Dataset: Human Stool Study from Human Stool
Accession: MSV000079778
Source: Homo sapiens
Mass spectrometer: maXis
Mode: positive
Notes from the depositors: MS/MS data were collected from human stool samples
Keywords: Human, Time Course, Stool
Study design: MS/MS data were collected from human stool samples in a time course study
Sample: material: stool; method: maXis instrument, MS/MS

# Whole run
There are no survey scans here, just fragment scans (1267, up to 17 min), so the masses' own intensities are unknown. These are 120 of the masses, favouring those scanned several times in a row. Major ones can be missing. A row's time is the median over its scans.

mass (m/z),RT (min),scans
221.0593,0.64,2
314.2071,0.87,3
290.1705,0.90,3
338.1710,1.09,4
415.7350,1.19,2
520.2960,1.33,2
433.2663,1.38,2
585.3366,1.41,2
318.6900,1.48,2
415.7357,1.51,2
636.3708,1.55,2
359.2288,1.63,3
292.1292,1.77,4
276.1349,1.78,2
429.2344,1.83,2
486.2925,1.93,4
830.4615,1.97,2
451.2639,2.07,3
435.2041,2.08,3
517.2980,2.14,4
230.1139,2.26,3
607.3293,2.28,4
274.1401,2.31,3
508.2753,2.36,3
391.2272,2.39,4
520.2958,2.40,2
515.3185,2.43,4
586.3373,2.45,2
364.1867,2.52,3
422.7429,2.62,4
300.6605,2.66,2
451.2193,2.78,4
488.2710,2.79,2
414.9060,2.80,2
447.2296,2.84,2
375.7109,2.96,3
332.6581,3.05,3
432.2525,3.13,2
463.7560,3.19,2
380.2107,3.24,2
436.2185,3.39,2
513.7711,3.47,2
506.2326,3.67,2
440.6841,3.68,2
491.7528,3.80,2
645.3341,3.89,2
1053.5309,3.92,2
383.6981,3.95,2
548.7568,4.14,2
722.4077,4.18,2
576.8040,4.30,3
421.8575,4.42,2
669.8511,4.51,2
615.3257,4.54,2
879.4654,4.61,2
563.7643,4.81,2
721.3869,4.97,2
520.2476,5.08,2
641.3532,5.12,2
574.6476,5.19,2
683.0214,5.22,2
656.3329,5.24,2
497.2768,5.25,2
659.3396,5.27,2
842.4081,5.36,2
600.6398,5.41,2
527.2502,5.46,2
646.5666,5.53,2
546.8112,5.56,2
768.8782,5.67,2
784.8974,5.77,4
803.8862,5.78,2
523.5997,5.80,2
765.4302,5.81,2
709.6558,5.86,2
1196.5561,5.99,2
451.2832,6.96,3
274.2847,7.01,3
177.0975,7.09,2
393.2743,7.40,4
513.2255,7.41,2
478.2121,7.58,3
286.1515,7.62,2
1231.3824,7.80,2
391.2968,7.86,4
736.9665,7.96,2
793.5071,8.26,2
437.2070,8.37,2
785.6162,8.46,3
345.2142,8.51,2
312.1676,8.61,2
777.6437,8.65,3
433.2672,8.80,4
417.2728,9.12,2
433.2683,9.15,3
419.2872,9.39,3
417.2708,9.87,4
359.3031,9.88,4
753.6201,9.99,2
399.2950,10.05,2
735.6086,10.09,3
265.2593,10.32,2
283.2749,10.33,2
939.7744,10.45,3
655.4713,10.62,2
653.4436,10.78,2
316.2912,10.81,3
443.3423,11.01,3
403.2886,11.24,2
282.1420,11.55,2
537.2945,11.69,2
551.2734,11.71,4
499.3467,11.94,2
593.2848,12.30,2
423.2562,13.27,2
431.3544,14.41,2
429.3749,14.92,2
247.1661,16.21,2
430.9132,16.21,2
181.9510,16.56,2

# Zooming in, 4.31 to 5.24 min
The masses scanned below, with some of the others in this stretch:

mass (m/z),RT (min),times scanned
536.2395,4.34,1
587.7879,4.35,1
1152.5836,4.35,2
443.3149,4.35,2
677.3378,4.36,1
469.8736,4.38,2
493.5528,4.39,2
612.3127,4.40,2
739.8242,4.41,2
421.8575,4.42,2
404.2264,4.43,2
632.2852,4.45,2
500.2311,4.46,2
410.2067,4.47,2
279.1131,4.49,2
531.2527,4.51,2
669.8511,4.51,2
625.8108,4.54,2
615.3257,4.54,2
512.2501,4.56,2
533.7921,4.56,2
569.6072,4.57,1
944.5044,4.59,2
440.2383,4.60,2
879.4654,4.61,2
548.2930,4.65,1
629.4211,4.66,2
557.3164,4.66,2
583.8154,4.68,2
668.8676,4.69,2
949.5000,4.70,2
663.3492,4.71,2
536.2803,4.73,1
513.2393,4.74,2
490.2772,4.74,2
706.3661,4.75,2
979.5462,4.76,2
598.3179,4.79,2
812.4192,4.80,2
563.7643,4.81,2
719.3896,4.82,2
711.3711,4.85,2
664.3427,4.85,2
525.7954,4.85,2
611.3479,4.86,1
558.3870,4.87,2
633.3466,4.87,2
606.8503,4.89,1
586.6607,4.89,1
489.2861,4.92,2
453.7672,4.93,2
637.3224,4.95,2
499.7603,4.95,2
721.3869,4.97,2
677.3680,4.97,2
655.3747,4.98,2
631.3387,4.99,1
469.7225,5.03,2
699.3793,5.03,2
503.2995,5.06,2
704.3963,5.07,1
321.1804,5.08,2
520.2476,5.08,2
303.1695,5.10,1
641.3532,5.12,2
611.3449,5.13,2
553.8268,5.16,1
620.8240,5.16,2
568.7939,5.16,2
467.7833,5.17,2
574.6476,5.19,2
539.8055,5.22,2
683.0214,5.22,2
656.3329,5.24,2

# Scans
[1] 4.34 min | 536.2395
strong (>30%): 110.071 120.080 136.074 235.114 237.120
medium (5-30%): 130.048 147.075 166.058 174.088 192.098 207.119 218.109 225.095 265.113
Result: By mass alone: 147.075 C5H11N2O3+.

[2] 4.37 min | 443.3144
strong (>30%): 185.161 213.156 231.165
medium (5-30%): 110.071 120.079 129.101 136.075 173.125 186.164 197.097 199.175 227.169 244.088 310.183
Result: No confident match or formula.

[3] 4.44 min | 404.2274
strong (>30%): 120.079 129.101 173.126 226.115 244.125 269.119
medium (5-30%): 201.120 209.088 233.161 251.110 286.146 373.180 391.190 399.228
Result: Unassigned.

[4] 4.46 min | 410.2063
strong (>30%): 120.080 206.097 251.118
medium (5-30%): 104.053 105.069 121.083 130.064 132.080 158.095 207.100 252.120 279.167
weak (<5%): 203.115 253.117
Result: [M+H]+ of C20H31N3O4S; a weak lead is Met-Phe-Leu, CSCCC(N)C(=O)NC(Cc1ccccc1)C(=O)NC(CC(C)C)C(=O)O or something close to it. Confidence 0.55.
Peak formulas, by exact mass:
  104.053: C4H10NS+
  105.069: C8H9+
  130.064: C9H8N+
  132.080: C9H10N+
  158.095: C11H12N+
  253.117: C12H17N2O4+ (C8H15NS lost)

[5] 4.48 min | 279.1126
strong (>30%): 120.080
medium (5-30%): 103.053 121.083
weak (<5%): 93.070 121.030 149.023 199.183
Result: Ion formula probably C17H15N2O2+. Confidence 0.57.
Peak formulas, by exact mass:
  103.053: C8H7+ (C9H8N2O2 lost)

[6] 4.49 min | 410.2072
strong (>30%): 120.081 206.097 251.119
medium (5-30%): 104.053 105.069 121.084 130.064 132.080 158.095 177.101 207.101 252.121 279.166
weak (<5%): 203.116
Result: [M+H]+ of C20H31N3O4S; a weak lead is Met-Phe-Leu, CSCCC(N)C(=O)NC(Cc1ccccc1)C(=O)NC(CC(C)C)C(=O)O or something close to it. Confidence 0.55.
Peak formulas, by exact mass:
  104.053: C4H10NS+
  105.069: C8H9+
  130.064: C9H8N+
  132.080: C9H10N+
  158.095: C11H12N+
  177.101: C10H13N2O+

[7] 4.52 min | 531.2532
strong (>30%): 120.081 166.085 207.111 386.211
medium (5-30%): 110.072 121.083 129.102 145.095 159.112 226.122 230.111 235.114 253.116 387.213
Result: By mass alone: 145.095 C6H13N2O2+.

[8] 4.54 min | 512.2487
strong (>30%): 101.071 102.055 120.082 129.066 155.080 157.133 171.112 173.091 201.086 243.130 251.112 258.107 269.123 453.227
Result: By mass alone: 102.055 C4H8NO2+, 101.071 C4H9N2O+.

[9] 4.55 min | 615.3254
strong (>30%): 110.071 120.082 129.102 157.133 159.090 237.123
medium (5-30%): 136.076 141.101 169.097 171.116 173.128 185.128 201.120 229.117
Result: Unassigned.

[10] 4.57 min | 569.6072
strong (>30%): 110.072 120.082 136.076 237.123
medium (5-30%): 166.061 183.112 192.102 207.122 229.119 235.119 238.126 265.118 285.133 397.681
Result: No annotation.

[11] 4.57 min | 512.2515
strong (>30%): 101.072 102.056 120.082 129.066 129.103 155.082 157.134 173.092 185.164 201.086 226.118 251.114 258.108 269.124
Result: By mass alone: 102.056 C4H8NO2+, 101.072 C4H9N2O+.

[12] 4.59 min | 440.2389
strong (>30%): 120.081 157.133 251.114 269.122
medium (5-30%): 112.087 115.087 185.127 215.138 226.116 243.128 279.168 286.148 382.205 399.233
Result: By mass alone: 115.087 C5H11N2O+.

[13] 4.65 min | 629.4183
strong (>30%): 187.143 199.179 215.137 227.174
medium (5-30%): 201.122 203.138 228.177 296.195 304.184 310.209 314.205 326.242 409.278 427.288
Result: Likely formula C30H56N6O8 ([M+H]+, ion C30H57N6O8+). Confidence 0.99.
Peak formulas, by exact mass:
  187.143: C9H19N2O2+
  227.174: C12H23N2O2+
  310.209: C11H28N5O5+

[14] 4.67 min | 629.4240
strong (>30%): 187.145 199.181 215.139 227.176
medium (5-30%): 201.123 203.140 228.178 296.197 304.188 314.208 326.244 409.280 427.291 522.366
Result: Likely formula C30H56N6O8 ([M+H]+, ion C30H57N6O8+). Confidence 0.99.
Peak formulas, by exact mass:
  187.145: C9H19N2O2+
  199.181: C11H23N2O+
  201.123: C9H17N2O3+
  203.140: C9H19N2O3+
  215.139: C10H19N2O3+
  227.176: C12H23N2O2+
  522.366: C27H48N5O5+ (C3H9NO3 lost)

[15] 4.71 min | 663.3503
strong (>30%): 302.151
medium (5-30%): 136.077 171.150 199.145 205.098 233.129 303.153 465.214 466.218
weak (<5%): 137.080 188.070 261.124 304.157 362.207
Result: [M+H]+ of C35H46N6O7; probably Tynorphin, CC(C)C(N)C(=O)NC(C(=O)NC(Cc1ccc(O)cc1)C(=O)N1CCCC1C(=O)NC(Cc1c[nH]c2ccccc12)C(=O)O)C(C)C or a near isomer. Confidence 0.76.
Peak formulas, by exact mass:
  136.077: C8H10NO+
  171.150: C9H19N2O+
  188.070: C11H10NO2+
  199.145: C10H19N2O2+
  205.098: C11H13N2O2+
  233.129: C13H17N2O2+

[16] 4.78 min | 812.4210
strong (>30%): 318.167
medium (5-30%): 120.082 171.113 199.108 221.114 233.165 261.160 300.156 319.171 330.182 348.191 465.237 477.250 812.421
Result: Ion formula probably C40H58N7O11+. Confidence 0.69.
Peak formulas, by exact mass:
  171.113: C8H15N2O2+
  199.108: C9H15N2O3+
  233.165: C14H21N2O+
  261.160: C15H21N2O2+
  812.421: precursor
Ranked candidates for C40H57N7O11 [M+H]+:
  CC(C)CC(NC(=O)C(N)Cc1ccccc1)C(=O)NC(CO)C(=O)NC(Cc1ccccc1)C(=O)N1CCCC1C(=O)NC(C(=O)NC(C(=O)O)C(C)O)C(C)O (in silico): 13%
  none of these: 87%

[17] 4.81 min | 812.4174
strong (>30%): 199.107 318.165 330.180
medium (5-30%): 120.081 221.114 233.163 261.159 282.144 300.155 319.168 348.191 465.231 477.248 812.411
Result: Ion formula probably C40H58N7O11+. Confidence 0.69.
Peak formulas, by exact mass:
  199.107: C9H15N2O3+
  261.159: C15H21N2O2+
  812.411: precursor
Ranked candidates for C40H57N7O11 [M+H]+:
  CC(C)CC(NC(=O)C(N)Cc1ccccc1)C(=O)NC(CO)C(=O)NC(Cc1ccccc1)C(=O)N1CCCC1C(=O)NC(C(=O)NC(C(=O)O)C(C)O)C(C)O (in silico): 13%
  none of these: 87%

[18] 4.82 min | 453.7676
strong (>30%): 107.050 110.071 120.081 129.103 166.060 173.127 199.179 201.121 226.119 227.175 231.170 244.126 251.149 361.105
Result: Unknown.

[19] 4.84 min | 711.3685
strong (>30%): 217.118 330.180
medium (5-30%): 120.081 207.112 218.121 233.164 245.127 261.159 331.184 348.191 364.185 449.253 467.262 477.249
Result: Likely formula C36H50N6O9 ([M+H]+, ion C36H51N6O9+). Confidence 0.96.
Peak formulas, by exact mass:
  207.112: C11H15N2O2+
  233.164: C14H21N2O+
  261.159: C15H21N2O2+

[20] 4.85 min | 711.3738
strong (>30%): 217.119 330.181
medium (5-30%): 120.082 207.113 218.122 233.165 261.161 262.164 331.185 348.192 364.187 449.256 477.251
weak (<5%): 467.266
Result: Likely formula C36H50N6O9 ([M+H]+, ion C36H51N6O9+). Confidence 0.96.
Peak formulas, by exact mass:
  207.113: C11H15N2O2+
  233.165: C14H21N2O+
  261.161: C15H21N2O2+

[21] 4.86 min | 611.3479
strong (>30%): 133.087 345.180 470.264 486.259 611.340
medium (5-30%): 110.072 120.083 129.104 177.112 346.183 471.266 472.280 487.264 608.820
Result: Ranked ion formulas (unconfirmed): C30H51N4O7S+, score 0.14.

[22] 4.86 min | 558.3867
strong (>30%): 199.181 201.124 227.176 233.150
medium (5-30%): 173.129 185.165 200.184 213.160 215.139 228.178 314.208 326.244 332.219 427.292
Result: Likely formula C27H51N5O7 ([M+H]+, ion C27H52N5O7+). Confidence 0.99.
Peak formulas, by exact mass:
  173.129: C8H17N2O2+
  185.165: C10H21N2O+
  199.181: C11H23N2O+
  201.124: C9H17N2O3+
  213.160: C11H21N2O2+
  215.139: C10H19N2O3+
  227.176: C12H23N2O2+
  233.150: C10H21N2O4+
  314.208: C15H28N3O4+
  326.244: C17H32N3O3+
  332.219: C15H30N3O5+

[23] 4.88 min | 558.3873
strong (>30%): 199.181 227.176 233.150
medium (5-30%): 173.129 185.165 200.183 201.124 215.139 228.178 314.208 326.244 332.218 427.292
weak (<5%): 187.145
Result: Likely formula C27H51N5O7 ([M+H]+, ion C27H52N5O7+). Confidence 0.99.
Peak formulas, by exact mass:
  173.129: C8H17N2O2+
  185.165: C10H21N2O+
  187.145: C9H19N2O2+
  199.181: C11H23N2O+
  201.124: C9H17N2O3+
  215.139: C10H19N2O3+
  227.176: C12H23N2O2+
  233.150: C10H21N2O4+
  314.208: C15H28N3O4+
  326.244: C17H32N3O3+
  332.218: C15H30N3O5+

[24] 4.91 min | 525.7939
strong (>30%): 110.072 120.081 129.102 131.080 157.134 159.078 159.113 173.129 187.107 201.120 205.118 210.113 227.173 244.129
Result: By mass alone: 131.080 C5H11N2O2+.

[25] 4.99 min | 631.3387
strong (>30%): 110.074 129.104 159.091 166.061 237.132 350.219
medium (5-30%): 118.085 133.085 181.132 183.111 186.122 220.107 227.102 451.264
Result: By mass alone: 118.085 C5H12NO2+.

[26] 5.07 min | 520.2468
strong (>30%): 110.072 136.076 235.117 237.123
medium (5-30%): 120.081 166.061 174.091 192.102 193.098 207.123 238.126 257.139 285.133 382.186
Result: Unassigned.

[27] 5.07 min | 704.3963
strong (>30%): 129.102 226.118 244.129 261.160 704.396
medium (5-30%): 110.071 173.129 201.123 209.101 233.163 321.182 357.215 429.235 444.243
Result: Not annotated.

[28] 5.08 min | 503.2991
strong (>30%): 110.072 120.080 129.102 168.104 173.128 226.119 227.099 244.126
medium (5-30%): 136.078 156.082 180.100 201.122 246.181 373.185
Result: Unassigned.

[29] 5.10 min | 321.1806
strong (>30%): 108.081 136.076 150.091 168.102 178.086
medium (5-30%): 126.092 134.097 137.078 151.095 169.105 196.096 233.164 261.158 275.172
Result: Likely formula C17H24N2O4 ([M+H]+, ion C17H25N2O4+). Confidence 0.89.
Peak formulas, by exact mass:
  108.081: C7H10N+
  126.092: C7H12NO+ (C10H13NO3 lost)
  134.097: C9H12N+ (C8H13NO4 lost)
  136.076: C8H10NO+ (C9H15NO3 lost)
  150.091: C9H12NO+ (C8H13NO3 lost)
  168.102: C9H14NO2+ (C8H11NO2 lost)
  178.086: C10H12NO2+ (C7H13NO2 lost)
  196.096: C10H14NO3+ (C7H11NO lost)
  233.164: C14H21N2O+ (C3H4O3 lost)
  261.158: C15H21N2O2+ (C2H4O2 lost)
  275.172: C16H23N2O2+ (CH2O2 lost)

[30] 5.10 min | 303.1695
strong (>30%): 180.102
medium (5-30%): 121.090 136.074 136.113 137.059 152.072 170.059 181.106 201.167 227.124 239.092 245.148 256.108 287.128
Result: Likely formula C17H22N2O3 ([M+H]+, ion C17H23N2O3+). This scan alone may not settle the call. Confidence 0.76.
Peak formulas, by exact mass:
  136.074: C8H10NO+ (C9H13NO2 lost)
  136.113: C9H14N+ (C8H9NO3 lost)
  137.059: C8H9O2+ (C9H14N2O lost)
  152.072: C8H10NO2+ (C9H13NO lost)
  170.059: C11H8NO+ (C6H15NO2 lost)
  180.102: C10H14NO2+ (C7H9NO lost)
Ranked candidates for C17H22N2O3 [M+H]+:
  trichostatin A, CC(C=CC(=O)NO)=CC(C)C(=O)c1ccc(N(C)C)cc1: 5%
  CCOC(=O)c1[nH]c(C)c(CNc2cccc(OC)c2)c1C: 3%
  CC(C=CC(N)=O)=CC(C)(O)C(=O)c1ccc(N(C)C)cc1: 3%
  none of these: 89%

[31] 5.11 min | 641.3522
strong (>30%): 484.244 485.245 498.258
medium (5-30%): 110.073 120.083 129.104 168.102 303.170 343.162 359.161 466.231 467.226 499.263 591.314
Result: Ion formula probably C34H49N4O8+. Another ion of the same compound would help confirm this. Confidence 0.78.
Peak formulas, by exact mass:
  168.102: C9H14NO2+
  303.170: C17H23N2O3+
  466.231: C26H32N3O5+ (C8H17NO3 lost)
  498.258: C27H36N3O6+ (C7H13NO2 lost)

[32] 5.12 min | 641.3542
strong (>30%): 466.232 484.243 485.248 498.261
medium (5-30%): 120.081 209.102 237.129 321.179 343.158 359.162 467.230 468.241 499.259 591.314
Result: Likely formula C17H24N2O4 ([2M+H]+, ion C34H49N4O8+). Another ion of the same compound would help confirm this. Confidence 0.72.
Peak formulas, by exact mass:
  237.129: C17H17O+
  466.232: C26H32N3O5+ (C8H17NO3 lost)
  467.230: C25H31N4O5+ (C9H18O3 lost)
  468.241: C27H34NO6+ (C7H15N3O2 lost)
  591.314: C33H43N4O6+

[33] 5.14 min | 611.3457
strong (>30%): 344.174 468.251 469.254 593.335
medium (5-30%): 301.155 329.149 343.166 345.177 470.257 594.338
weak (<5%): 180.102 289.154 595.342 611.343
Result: Likely formula C33H46N4O7 ([M+H]+, ion C33H47N4O7+). This scan alone may not settle the call. Confidence 0.90.
Peak formulas, by exact mass:
  180.102: C10H14NO2+
  593.335: C33H45N4O6+ (H2O lost)
  611.343: precursor

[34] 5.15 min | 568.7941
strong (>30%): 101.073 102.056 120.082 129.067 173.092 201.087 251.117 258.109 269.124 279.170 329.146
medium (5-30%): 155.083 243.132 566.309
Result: By mass alone: 102.056 C4H8NO2+.

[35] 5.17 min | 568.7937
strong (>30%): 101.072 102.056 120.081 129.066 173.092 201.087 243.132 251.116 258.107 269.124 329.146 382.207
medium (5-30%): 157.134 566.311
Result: By mass alone: 102.056 C4H8NO2+, 101.072 C4H9N2O+.

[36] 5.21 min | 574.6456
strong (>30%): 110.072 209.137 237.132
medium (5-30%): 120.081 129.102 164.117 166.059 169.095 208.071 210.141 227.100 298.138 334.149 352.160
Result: No confident match or formula.

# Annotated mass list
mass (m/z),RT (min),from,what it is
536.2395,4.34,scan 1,unassigned
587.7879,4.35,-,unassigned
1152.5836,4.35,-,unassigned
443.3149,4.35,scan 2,unassigned
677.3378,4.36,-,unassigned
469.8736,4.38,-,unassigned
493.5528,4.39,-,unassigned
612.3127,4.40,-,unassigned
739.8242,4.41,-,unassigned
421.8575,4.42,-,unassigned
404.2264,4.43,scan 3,unassigned
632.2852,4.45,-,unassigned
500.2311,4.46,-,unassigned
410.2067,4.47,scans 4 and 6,"tentatively Met-Phe-Leu or an isomer, C20H31N3O4S [M+H]+"
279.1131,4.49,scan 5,tentatively C17H15N2O2+
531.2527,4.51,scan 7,unassigned
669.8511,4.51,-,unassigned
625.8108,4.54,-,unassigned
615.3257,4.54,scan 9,unassigned
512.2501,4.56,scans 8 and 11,unassigned
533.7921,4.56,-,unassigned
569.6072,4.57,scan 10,unassigned
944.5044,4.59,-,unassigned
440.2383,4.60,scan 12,unassigned
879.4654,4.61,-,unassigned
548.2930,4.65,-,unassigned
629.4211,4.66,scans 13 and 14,probably C30H56N6O8 [M+H]+
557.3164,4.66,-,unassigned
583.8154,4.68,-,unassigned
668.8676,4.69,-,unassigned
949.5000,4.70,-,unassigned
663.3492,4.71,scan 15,"likely Tynorphin or an isomer, C35H46N6O7 [M+H]+"
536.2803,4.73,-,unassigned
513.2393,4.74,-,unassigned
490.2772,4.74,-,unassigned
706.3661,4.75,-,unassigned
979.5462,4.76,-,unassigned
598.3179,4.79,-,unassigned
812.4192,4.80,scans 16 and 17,tentatively C40H58N7O11+
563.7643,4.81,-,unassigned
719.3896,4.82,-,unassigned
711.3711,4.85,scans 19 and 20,probably C36H50N6O9 [M+H]+
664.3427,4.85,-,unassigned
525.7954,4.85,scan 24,unassigned
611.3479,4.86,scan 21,unassigned
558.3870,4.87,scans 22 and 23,probably C27H51N5O7 [M+H]+
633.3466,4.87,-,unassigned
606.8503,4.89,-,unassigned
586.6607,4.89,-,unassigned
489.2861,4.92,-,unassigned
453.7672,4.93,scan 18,unassigned
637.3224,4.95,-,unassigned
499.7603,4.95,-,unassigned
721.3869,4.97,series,"likely a PEG-type polymer or detergent, in a series with steps of C2H4O"
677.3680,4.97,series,"likely a PEG-type polymer or detergent, in a series with steps of C2H4O"
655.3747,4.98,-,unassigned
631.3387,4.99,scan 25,unassigned
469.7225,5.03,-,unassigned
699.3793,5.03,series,"likely a PEG-type polymer or detergent, in a series with steps of C2H4O"
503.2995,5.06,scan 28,unassigned
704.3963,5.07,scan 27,unassigned
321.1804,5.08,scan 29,probably C17H24N2O4 [M+H]+
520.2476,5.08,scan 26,unassigned
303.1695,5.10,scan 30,probably C17H22N2O3 [M+H]+
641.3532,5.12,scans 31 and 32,probably C17H24N2O4 [2M+H]+
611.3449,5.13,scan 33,probably C33H46N4O7 [M+H]+
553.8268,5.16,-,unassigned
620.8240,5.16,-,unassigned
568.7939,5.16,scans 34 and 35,unassigned
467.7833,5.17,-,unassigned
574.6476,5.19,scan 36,unassigned
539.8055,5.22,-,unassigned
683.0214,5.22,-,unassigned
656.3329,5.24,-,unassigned